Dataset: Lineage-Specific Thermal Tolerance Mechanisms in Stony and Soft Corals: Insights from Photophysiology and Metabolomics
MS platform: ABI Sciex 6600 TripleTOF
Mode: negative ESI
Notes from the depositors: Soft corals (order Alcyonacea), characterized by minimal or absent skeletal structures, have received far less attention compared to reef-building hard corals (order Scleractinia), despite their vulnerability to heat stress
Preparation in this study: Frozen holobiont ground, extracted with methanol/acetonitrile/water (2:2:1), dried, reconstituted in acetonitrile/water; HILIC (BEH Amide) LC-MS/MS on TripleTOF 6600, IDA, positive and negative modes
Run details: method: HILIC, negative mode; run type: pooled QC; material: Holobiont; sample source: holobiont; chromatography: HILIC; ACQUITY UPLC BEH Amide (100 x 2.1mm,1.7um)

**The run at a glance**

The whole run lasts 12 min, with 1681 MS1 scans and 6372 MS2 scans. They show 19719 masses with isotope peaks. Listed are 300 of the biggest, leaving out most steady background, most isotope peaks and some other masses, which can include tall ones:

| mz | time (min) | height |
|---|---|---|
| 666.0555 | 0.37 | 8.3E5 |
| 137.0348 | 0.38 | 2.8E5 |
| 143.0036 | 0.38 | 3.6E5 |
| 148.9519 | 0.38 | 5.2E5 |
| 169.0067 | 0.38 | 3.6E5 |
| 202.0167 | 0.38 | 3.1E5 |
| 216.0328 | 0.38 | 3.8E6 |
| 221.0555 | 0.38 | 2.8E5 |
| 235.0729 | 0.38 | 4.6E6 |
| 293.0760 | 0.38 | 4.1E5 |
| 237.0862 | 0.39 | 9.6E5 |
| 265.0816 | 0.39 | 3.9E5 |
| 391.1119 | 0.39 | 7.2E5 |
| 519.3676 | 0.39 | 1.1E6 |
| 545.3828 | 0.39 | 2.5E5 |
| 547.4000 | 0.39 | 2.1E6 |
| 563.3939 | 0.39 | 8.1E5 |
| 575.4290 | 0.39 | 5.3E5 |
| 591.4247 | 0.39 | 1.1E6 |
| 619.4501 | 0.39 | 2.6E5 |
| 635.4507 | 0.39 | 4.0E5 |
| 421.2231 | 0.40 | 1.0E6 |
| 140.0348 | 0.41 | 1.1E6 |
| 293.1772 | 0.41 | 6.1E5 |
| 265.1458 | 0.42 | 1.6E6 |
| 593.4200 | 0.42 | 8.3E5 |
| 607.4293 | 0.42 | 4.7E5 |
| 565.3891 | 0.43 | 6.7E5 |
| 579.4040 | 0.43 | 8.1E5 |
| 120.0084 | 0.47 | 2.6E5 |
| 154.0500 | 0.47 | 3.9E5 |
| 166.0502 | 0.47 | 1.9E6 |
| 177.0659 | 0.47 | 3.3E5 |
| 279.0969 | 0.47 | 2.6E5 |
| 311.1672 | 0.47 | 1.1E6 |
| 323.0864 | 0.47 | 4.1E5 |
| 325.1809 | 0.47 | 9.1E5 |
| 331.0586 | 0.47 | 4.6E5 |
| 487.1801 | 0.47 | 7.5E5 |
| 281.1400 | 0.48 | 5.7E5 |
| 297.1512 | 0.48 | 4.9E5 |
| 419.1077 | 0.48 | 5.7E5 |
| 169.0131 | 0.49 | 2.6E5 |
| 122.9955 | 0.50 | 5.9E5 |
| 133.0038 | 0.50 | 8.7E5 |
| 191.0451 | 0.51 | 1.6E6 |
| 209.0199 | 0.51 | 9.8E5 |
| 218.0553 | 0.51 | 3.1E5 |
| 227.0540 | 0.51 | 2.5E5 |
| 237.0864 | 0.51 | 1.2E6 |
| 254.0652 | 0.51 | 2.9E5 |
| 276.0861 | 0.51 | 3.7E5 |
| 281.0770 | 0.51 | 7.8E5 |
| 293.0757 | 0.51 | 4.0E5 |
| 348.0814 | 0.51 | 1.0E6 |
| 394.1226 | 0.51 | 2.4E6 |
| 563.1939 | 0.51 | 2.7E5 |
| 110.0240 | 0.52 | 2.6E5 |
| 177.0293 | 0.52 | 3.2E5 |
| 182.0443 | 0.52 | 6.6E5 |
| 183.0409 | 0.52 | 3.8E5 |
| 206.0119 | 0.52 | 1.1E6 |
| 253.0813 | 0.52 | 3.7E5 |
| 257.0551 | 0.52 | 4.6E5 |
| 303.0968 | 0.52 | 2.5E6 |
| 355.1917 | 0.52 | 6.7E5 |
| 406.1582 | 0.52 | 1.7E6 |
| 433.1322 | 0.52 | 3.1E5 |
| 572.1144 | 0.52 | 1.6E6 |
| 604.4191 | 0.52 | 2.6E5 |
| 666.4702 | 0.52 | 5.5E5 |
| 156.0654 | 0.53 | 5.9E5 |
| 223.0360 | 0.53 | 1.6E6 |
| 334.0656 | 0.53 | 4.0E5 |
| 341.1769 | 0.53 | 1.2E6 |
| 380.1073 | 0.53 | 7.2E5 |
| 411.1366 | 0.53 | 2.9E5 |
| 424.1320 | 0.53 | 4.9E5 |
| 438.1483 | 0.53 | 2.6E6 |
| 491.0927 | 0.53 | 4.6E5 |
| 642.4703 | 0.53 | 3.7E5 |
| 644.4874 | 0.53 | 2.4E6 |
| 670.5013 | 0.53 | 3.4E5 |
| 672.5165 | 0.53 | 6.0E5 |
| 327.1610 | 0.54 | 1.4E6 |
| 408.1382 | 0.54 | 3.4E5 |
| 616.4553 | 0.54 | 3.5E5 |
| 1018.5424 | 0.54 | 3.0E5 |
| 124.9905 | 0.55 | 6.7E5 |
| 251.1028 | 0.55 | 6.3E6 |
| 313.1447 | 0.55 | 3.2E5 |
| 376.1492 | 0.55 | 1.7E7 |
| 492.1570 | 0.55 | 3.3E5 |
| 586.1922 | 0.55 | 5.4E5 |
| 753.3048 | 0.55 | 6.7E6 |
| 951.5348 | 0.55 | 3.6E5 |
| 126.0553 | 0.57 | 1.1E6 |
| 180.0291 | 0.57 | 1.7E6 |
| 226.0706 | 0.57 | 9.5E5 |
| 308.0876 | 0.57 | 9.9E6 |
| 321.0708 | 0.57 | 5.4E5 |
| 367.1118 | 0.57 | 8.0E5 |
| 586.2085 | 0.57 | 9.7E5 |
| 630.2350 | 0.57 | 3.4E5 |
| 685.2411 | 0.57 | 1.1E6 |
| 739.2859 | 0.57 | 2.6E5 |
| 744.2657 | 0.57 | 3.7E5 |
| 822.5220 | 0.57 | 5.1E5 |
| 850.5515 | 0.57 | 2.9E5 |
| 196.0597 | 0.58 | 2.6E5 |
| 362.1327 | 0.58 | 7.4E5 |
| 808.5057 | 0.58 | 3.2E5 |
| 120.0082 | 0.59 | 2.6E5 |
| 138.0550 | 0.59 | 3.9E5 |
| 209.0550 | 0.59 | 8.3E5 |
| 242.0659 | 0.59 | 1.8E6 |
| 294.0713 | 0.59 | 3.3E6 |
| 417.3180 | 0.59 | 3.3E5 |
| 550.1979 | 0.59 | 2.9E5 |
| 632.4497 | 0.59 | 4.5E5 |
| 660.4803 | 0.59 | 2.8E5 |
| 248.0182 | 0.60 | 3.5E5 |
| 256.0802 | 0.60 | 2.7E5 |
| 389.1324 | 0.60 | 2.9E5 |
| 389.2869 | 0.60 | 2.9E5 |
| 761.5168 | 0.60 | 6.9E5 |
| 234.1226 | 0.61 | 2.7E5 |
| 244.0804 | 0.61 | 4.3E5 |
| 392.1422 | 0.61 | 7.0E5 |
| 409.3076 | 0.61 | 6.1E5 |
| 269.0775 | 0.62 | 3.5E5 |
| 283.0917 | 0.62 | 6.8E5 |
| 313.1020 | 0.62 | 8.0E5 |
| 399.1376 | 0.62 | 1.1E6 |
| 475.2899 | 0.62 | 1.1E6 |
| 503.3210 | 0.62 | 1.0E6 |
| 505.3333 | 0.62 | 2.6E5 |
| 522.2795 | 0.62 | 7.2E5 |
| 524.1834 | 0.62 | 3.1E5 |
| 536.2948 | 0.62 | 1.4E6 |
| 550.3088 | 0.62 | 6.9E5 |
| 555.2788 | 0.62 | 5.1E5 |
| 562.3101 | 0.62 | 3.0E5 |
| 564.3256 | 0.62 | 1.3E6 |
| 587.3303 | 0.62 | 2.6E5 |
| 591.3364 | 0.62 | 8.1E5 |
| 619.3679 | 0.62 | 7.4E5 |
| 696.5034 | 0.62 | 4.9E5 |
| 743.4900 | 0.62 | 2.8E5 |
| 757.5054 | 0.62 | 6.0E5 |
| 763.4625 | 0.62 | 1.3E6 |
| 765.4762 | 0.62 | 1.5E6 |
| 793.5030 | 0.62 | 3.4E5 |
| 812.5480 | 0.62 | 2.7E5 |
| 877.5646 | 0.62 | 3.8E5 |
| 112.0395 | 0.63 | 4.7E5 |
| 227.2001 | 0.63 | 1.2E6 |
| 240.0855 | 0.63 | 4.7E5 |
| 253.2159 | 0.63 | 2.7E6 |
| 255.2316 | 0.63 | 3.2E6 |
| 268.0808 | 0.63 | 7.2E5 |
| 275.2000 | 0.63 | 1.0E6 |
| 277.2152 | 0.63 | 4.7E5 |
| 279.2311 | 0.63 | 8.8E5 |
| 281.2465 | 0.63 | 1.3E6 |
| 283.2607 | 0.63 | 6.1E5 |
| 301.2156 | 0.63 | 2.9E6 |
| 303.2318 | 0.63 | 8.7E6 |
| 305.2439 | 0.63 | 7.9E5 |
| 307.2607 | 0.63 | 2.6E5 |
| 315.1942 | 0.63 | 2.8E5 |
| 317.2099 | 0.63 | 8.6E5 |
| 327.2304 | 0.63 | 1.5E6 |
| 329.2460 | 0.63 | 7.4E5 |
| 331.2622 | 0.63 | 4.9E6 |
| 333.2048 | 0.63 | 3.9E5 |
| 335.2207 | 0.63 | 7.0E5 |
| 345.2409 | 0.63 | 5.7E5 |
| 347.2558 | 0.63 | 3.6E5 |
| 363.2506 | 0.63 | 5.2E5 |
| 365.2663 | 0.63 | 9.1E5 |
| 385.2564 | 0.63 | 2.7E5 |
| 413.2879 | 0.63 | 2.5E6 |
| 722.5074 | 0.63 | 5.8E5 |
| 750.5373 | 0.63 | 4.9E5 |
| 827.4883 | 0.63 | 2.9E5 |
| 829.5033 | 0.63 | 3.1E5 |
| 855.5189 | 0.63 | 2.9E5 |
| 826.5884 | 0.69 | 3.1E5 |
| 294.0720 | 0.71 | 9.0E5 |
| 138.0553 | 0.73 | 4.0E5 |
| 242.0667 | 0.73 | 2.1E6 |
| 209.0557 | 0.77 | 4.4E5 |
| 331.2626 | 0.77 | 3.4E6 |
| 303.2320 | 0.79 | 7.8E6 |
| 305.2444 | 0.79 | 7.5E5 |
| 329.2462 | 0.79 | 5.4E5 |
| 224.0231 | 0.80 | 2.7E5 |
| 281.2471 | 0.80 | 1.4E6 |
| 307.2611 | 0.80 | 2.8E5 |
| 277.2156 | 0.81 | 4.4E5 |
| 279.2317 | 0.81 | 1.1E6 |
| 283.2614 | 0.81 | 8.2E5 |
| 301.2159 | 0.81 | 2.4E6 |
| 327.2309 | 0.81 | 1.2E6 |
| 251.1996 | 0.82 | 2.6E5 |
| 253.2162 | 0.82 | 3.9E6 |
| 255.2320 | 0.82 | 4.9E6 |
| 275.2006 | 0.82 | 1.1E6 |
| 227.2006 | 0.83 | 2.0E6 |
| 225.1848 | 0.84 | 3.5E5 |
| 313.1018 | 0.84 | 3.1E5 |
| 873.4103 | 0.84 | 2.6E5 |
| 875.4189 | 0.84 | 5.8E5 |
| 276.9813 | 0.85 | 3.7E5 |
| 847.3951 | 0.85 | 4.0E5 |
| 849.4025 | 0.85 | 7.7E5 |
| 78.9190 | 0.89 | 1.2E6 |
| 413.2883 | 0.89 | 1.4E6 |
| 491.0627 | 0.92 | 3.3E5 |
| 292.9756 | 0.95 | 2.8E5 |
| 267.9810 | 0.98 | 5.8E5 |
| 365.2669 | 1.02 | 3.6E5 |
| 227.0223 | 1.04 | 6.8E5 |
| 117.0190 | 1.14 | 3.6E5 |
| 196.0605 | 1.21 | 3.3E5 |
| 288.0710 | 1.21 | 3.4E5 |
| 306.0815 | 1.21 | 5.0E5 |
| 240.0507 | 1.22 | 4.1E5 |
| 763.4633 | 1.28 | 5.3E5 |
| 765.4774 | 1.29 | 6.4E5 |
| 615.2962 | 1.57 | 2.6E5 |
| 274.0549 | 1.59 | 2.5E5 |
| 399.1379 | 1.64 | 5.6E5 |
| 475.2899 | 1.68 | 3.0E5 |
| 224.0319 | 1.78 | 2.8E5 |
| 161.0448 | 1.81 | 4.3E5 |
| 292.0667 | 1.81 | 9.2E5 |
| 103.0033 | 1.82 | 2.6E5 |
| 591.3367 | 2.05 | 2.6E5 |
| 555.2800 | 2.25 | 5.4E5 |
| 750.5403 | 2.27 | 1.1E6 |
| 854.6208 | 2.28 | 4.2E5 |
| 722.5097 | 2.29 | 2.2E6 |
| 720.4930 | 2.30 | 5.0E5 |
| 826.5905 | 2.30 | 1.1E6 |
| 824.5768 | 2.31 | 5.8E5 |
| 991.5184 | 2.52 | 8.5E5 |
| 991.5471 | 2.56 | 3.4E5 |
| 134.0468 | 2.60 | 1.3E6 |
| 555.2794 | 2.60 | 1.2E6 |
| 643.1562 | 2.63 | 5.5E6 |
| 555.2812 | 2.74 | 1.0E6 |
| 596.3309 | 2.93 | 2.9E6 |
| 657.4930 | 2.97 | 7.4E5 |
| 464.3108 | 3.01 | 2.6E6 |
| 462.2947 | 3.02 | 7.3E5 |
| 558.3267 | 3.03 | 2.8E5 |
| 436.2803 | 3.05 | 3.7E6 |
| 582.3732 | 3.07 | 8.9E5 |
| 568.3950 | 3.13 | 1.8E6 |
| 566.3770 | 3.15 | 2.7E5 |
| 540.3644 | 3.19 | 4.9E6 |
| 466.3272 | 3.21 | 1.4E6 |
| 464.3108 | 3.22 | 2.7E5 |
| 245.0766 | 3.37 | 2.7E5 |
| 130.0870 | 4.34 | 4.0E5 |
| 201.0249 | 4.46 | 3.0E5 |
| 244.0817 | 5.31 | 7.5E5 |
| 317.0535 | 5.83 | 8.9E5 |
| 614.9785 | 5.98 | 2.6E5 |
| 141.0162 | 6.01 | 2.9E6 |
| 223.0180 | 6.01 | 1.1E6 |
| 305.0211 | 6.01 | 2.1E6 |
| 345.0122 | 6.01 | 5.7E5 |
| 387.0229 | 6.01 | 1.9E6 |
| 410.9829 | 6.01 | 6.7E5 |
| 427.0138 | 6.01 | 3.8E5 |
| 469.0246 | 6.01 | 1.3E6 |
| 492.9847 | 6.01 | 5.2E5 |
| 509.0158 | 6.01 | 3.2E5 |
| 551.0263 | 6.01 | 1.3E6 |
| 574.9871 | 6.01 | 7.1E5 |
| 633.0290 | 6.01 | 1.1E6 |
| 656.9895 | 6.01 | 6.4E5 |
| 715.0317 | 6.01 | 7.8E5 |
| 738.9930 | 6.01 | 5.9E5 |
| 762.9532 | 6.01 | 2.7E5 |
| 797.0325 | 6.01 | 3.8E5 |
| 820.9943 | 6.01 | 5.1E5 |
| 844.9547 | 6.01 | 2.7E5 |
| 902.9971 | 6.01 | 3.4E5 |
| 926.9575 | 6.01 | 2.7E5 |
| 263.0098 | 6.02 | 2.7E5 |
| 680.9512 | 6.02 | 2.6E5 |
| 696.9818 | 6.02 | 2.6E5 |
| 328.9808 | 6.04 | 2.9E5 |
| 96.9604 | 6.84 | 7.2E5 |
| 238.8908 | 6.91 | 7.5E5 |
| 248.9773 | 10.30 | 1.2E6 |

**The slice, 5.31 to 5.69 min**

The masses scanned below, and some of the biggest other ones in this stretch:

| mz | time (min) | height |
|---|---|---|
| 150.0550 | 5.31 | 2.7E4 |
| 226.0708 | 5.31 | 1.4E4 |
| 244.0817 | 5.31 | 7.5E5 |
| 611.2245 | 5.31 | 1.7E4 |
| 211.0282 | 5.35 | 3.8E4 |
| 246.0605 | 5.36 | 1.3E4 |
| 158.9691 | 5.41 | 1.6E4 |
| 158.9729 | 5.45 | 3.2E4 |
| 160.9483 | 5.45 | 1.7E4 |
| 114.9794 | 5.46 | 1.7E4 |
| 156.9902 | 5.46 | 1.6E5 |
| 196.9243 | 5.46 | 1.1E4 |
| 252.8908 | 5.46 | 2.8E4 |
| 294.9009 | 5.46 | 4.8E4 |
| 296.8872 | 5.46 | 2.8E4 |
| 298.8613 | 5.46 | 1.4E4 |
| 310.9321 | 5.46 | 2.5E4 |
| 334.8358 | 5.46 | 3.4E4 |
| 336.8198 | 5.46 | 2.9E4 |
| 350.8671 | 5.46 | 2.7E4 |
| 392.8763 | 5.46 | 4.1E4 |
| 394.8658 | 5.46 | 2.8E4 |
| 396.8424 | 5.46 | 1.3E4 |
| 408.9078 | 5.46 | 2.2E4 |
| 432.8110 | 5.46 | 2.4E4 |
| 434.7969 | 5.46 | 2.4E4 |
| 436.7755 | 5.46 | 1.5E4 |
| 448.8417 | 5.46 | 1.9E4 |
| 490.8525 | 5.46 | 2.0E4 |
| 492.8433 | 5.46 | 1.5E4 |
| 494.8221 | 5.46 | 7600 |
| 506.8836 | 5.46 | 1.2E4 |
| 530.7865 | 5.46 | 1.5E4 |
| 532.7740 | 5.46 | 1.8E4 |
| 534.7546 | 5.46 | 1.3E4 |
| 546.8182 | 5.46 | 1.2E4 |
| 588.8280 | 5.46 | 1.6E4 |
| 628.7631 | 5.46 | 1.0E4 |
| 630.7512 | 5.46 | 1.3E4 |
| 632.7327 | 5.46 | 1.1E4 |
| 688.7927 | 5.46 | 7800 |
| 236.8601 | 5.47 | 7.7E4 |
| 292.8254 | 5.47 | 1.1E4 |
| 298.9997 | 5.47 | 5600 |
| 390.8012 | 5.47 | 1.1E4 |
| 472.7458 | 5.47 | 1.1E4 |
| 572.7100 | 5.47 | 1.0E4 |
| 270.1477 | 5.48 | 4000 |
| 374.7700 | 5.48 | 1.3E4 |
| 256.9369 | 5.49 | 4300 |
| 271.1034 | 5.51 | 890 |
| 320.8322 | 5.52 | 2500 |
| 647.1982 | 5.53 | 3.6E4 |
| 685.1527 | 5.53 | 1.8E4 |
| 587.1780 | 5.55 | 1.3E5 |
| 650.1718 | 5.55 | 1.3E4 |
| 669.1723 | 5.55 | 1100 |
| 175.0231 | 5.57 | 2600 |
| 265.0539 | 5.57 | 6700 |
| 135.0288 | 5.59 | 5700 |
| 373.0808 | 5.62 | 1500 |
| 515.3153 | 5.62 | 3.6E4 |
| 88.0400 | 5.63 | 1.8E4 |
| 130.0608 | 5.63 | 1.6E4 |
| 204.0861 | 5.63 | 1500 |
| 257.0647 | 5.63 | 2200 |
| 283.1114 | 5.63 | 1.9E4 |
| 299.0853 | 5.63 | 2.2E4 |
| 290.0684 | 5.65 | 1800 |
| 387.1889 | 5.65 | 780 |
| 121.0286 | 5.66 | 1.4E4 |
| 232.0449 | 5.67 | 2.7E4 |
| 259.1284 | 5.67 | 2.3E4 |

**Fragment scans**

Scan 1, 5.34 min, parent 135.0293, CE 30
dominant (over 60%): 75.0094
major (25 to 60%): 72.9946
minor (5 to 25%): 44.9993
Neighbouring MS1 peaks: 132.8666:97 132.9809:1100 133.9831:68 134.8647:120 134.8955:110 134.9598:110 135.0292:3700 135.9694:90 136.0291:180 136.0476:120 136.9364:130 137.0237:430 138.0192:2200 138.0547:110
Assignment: Ion formula C4H7O5-; adduct and structure open. (p = 1.00).
Annotated peaks:
  75.0094 C2H3O3- loss of C2H4O2
  72.9946 C2HO3- loss of C2H6O2
  44.9993 CHO2- loss of C3H6O3

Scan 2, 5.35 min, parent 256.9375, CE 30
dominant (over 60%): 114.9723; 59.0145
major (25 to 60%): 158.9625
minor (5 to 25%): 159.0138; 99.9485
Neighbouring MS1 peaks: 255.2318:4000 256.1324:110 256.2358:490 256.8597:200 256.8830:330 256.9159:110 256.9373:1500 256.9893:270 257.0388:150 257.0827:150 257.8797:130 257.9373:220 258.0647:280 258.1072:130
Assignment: Precursor loses H3PO4 to 158.9625. The spectrum may be mixed.

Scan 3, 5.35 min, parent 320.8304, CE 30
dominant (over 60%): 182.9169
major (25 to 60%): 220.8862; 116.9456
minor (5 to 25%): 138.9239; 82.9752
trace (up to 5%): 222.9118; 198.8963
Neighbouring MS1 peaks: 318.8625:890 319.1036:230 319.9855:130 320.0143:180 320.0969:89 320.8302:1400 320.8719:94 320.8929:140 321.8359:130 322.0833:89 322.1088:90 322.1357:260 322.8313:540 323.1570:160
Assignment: Likely inorganic or metal-containing ion. (p = 0.80)

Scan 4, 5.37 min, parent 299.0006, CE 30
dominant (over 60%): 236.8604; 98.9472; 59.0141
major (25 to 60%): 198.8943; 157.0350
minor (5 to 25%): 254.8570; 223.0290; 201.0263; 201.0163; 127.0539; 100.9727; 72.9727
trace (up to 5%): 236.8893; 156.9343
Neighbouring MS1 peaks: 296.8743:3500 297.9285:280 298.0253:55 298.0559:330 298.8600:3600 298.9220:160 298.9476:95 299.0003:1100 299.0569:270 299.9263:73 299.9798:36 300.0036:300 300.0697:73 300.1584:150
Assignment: Fragments with one fitting formula: 59.0141 C2H3O2-. The spectrum may be mixed.

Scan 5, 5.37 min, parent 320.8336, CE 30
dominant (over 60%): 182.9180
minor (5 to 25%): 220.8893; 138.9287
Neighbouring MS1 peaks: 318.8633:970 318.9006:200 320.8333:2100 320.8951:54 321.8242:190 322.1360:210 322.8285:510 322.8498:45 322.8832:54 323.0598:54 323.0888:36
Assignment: Likely inorganic or metal-containing ion. (p = 0.80)

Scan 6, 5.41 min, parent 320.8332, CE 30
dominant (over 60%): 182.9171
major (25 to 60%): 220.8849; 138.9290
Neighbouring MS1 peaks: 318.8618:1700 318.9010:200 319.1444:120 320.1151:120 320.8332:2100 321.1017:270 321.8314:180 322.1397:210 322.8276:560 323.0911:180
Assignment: Likely inorganic or metal-containing ion. (p = 0.80)

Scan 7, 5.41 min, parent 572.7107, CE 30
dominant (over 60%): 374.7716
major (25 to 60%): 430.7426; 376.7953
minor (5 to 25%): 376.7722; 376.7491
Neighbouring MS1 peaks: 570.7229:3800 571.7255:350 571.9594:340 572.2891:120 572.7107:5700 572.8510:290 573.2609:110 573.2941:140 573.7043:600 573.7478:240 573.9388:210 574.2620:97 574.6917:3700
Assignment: Likely inorganic or metal-containing ion. (p = 0.80)

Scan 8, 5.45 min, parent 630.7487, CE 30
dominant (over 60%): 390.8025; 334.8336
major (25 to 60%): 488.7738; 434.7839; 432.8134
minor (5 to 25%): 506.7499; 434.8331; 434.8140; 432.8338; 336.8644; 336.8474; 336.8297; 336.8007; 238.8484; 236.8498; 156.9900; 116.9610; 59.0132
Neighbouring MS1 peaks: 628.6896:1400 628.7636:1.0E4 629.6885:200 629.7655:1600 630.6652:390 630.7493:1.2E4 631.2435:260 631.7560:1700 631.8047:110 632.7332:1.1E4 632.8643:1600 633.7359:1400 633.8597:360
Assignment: Likely inorganic or metal-containing ion. This scan alone may not settle the call. (p = 0.77)

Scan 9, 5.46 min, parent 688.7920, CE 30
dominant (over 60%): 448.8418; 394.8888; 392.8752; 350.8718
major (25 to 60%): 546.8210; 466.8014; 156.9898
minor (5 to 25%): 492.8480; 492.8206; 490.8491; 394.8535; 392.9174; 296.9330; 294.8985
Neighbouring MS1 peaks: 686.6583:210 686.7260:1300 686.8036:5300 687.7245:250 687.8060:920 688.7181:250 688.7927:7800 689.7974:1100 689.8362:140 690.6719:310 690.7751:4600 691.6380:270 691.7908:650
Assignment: Likely inorganic or metal-containing ion. (p = 0.80)

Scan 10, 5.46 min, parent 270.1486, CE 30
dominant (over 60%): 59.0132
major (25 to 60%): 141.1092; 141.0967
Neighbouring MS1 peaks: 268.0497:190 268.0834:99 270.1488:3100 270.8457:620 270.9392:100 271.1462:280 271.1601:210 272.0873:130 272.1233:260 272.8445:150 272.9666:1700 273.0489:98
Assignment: Ion formula probably C17H20NO2-. (p = 0.60).
Annotated peaks:
  59.0132 C2H3O2-

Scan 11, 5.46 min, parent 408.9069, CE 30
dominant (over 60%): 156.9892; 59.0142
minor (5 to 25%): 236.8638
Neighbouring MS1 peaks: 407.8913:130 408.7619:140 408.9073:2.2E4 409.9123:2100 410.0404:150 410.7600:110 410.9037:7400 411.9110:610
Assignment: Likely salt cluster ion: C5H8O14SNa2K-. This scan alone may not settle the call. (p = 0.79)

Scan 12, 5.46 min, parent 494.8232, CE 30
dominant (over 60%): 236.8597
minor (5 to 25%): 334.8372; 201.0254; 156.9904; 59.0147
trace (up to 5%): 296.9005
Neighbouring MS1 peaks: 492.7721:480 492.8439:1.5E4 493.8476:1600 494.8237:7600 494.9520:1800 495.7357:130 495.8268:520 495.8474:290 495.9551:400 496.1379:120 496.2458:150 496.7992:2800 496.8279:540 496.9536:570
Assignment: Likely inorganic or metal-containing ion. (p = 0.80)

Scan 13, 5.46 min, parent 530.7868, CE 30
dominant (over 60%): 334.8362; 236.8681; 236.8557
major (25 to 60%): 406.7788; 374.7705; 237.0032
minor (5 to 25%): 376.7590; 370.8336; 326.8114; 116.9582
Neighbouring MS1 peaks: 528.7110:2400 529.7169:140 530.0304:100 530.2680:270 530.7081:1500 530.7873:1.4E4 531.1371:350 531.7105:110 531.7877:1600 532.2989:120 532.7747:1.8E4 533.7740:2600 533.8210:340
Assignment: Likely inorganic or metal-containing ion. This scan alone may not settle the call. (p = 0.78)

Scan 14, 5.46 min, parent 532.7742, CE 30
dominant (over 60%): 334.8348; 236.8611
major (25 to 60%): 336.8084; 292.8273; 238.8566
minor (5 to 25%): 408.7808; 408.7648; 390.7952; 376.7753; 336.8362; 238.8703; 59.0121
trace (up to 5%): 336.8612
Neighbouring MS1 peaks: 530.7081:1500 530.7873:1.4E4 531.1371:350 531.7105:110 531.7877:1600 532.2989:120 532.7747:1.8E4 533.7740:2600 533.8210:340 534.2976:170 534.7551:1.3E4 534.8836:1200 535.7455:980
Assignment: Likely inorganic or metal-containing ion. (p = 0.80)

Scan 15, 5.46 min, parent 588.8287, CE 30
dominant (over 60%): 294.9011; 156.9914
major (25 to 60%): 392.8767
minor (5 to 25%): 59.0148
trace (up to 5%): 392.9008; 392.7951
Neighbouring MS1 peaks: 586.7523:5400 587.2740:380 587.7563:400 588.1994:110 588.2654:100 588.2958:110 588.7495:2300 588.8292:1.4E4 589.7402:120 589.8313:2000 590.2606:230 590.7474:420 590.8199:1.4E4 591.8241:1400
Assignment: Likely salt cluster ion: C8H7O14ClF3Na4K2-. (p = 0.64)

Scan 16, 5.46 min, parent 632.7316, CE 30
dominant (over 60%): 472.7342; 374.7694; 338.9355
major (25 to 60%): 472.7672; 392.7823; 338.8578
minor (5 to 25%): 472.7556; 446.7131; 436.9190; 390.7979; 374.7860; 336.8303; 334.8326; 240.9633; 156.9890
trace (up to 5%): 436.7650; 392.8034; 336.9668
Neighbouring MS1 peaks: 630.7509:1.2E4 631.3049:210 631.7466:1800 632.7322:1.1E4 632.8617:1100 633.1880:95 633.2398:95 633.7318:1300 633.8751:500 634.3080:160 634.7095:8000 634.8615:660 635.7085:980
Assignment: Likely inorganic or metal-containing ion. This scan alone may not settle the call. (p = 0.78)

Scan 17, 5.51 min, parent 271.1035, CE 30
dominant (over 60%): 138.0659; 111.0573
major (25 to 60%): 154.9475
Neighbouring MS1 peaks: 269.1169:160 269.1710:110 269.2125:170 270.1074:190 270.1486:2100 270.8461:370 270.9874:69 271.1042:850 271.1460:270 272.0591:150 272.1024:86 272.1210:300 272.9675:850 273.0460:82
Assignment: Ion formula probably C10H15N4O5-. (p = 0.51).
Annotated peaks:
  138.0659 C6H8N3O- loss of C4H7NO4
  111.0573 C5H7N2O- loss of C5H8N2O4

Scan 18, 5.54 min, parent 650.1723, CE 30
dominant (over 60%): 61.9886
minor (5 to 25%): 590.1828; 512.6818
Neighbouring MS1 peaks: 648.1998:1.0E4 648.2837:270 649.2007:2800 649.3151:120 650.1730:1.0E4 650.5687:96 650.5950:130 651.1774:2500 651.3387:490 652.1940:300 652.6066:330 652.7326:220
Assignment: Candidate ion formulas, none certain: C37H27F3N3O3S-, score 0.29; C41H29FNO4S-, score 0.11.

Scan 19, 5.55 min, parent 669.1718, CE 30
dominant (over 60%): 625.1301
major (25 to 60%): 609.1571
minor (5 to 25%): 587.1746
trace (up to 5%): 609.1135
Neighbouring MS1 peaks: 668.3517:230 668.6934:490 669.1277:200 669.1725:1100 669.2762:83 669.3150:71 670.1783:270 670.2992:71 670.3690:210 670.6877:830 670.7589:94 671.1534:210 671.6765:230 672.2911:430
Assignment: Precursor loses C2H4O2 to 609.1571. Candidate ion formulas, none certain: C23H33N4O19-, score 0.16.

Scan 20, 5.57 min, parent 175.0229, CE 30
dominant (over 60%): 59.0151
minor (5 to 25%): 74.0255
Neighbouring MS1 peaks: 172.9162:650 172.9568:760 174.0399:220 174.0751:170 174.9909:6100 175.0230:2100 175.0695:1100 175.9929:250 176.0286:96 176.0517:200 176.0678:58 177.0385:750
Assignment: Ion formula probably C6H7O6-. (p = 0.59) The spectrum may be mixed.
Annotated peaks:
  59.0151 C2H3O2- loss of C4H4O4

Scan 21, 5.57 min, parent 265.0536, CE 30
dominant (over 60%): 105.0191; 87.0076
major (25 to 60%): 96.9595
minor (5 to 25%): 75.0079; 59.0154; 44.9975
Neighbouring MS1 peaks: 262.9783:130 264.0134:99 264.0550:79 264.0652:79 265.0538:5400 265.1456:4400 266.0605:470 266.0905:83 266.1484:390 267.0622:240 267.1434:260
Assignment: Candidate ion formulas, none certain: C13H13O4S-, score 0.85. The first would be C13H14O4S as [M-H]-. If C13H13O4S-: fragment formulas: 105.0191 C3H5O4-, 96.9595 HO4S-, 87.0076 C3H3O3-, 75.0079 C2H3O3-, 59.0154 C2H3O2-, 44.9975 CHO2-.

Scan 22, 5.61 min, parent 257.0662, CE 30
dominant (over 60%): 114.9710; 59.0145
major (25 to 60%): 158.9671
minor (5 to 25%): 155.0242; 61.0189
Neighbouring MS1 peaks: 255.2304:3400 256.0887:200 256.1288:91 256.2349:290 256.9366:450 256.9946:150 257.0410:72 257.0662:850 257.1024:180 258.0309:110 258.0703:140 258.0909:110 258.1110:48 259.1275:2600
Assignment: Ion formula probably C11H13O7-. Much of the strong signal is not assigned to this ion. The spectrum may be mixed.

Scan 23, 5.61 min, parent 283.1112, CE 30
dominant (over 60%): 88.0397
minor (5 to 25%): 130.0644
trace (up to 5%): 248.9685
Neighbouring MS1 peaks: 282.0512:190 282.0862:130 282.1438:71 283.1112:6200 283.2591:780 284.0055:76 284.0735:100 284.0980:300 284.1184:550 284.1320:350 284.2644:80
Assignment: Fragments with one fitting formula: 88.0397 C3H6NO2-. Candidate ion formulas, none certain: C13H19N2O3S-, score 0.42.

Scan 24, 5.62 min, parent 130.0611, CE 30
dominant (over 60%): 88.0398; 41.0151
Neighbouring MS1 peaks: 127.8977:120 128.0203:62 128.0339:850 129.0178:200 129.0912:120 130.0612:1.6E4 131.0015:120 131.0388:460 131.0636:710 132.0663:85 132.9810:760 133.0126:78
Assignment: Ion formula C4H8N3O2-; adduct and structure open. (p = 0.96). Class: Carboxylic acids and derivatives. This scan alone may not settle the call.
Annotated peaks:
  88.0398 C3H6NO2- loss of CH2N2

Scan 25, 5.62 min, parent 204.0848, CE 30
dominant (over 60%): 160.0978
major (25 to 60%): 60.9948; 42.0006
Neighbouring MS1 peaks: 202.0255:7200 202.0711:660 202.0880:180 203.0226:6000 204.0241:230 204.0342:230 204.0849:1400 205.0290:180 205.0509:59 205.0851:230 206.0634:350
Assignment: Ion C8H14NO5-, likely [M-H]- of C8H15NO5; structure open. This scan alone may not settle the call. (p = 0.74).
Annotated peaks:
  160.0978 C7H14NO3- loss of CO2
  60.9948 CHO3- loss of C7H13NO2

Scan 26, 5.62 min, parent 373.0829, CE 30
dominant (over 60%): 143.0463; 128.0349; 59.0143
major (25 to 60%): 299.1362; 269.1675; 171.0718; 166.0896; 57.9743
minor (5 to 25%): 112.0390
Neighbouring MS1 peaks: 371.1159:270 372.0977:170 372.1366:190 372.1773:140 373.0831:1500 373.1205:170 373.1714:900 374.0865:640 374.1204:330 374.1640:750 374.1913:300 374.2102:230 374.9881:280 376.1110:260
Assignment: Fragments with one fitting formula: 59.0143 C2H3O2-.

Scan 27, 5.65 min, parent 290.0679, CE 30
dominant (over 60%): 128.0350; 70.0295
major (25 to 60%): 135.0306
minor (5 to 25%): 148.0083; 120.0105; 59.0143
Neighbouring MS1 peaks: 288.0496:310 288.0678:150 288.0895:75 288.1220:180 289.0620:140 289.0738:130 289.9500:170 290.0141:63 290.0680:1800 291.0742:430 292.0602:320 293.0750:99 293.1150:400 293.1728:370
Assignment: Fragments with one fitting formula: 70.0295 C3H4NO-, 59.0143 C2H3O2-. Candidate ion formulas, none certain: C11H16NO6S-, score 0.47.

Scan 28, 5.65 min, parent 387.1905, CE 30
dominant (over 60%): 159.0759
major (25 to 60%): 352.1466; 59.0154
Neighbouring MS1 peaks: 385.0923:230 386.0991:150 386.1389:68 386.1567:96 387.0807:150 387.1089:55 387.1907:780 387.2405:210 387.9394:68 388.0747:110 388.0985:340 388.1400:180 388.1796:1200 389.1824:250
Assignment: Ion formula probably C21H27N2O5-. (p = 0.51).
Annotated peaks:
  159.0759 C6H11N2O3-
  59.0154 C2H3O2-

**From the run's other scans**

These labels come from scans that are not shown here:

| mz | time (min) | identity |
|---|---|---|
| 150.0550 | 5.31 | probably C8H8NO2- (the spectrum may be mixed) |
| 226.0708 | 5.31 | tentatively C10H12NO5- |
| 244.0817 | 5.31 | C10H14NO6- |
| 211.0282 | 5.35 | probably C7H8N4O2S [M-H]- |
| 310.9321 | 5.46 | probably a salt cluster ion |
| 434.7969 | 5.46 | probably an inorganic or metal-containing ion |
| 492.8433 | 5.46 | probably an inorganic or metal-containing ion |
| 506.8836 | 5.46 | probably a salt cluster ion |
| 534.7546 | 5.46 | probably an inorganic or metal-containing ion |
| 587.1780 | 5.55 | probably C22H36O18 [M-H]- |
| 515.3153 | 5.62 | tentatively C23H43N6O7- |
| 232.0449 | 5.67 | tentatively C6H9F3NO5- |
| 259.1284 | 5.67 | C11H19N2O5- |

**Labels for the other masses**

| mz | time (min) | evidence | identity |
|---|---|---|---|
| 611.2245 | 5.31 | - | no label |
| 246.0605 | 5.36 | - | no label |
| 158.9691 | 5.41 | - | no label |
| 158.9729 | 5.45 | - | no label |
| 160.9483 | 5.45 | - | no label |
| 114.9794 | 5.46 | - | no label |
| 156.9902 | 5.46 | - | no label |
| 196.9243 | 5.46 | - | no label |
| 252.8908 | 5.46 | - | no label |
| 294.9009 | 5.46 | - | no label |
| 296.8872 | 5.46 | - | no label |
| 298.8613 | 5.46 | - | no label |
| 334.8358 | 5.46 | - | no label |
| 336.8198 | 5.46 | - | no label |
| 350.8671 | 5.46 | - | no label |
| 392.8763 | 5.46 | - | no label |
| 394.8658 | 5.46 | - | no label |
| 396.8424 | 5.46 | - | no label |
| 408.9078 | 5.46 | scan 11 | probably a salt cluster ion |
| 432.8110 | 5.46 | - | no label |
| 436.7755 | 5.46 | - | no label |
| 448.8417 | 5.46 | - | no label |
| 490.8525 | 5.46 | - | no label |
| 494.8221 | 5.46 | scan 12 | probably an inorganic or metal-containing ion |
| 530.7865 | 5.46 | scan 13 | probably an inorganic or metal-containing ion |
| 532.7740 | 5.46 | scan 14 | probably an inorganic or metal-containing ion |
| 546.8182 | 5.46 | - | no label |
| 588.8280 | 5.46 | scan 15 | probably a salt cluster ion |
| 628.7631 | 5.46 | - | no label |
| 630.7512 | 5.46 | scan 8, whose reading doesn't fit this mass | no label |
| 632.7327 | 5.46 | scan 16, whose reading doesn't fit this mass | no label |
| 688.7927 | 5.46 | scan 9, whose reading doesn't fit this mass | no label |
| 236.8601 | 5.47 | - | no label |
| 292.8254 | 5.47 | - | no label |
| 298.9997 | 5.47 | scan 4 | no label |
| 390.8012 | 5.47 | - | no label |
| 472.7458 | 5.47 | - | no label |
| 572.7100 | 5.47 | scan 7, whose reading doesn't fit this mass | no label |
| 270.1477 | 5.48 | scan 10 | tentatively C17H20NO2- |
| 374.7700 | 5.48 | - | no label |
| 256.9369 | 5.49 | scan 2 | no label |
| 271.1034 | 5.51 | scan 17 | tentatively C10H15N4O5- |
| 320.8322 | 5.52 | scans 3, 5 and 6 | probably an inorganic or metal-containing ion |
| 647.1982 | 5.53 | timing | probably [M+CH3COO]- of the molecule that gives 587.1780 (C22H36O18) |
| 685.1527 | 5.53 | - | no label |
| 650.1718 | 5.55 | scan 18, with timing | probably [M+NO3]- of the molecule that gives 587.1780 (C22H36O18) |
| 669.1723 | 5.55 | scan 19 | no label |
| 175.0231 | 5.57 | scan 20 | tentatively C6H7O6- (the spectrum may be mixed) |
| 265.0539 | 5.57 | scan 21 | no label |
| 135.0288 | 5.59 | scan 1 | C4H7O5- |
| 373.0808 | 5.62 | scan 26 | no label |
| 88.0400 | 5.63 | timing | probably an in-source fragment of the molecule that gives 130.0608 (C4H8N3O2-) |
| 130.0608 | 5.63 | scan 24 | probably C4H8N3O2- |
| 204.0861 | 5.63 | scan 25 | probably C8H15NO5 [M-H]- |
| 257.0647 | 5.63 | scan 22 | tentatively C11H13O7- (the spectrum may be mixed) |
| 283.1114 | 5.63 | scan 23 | no label |
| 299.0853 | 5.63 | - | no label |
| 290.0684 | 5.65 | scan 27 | no label |
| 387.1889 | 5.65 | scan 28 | tentatively C21H27N2O5- |
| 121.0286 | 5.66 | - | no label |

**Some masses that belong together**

- At 5.55 min, 3 masses probably come from one molecule, C22H36O18: 587.1780 [M-H]-, 647.1982 [M+CH3COO]- and 650.1718 [M+NO3]-.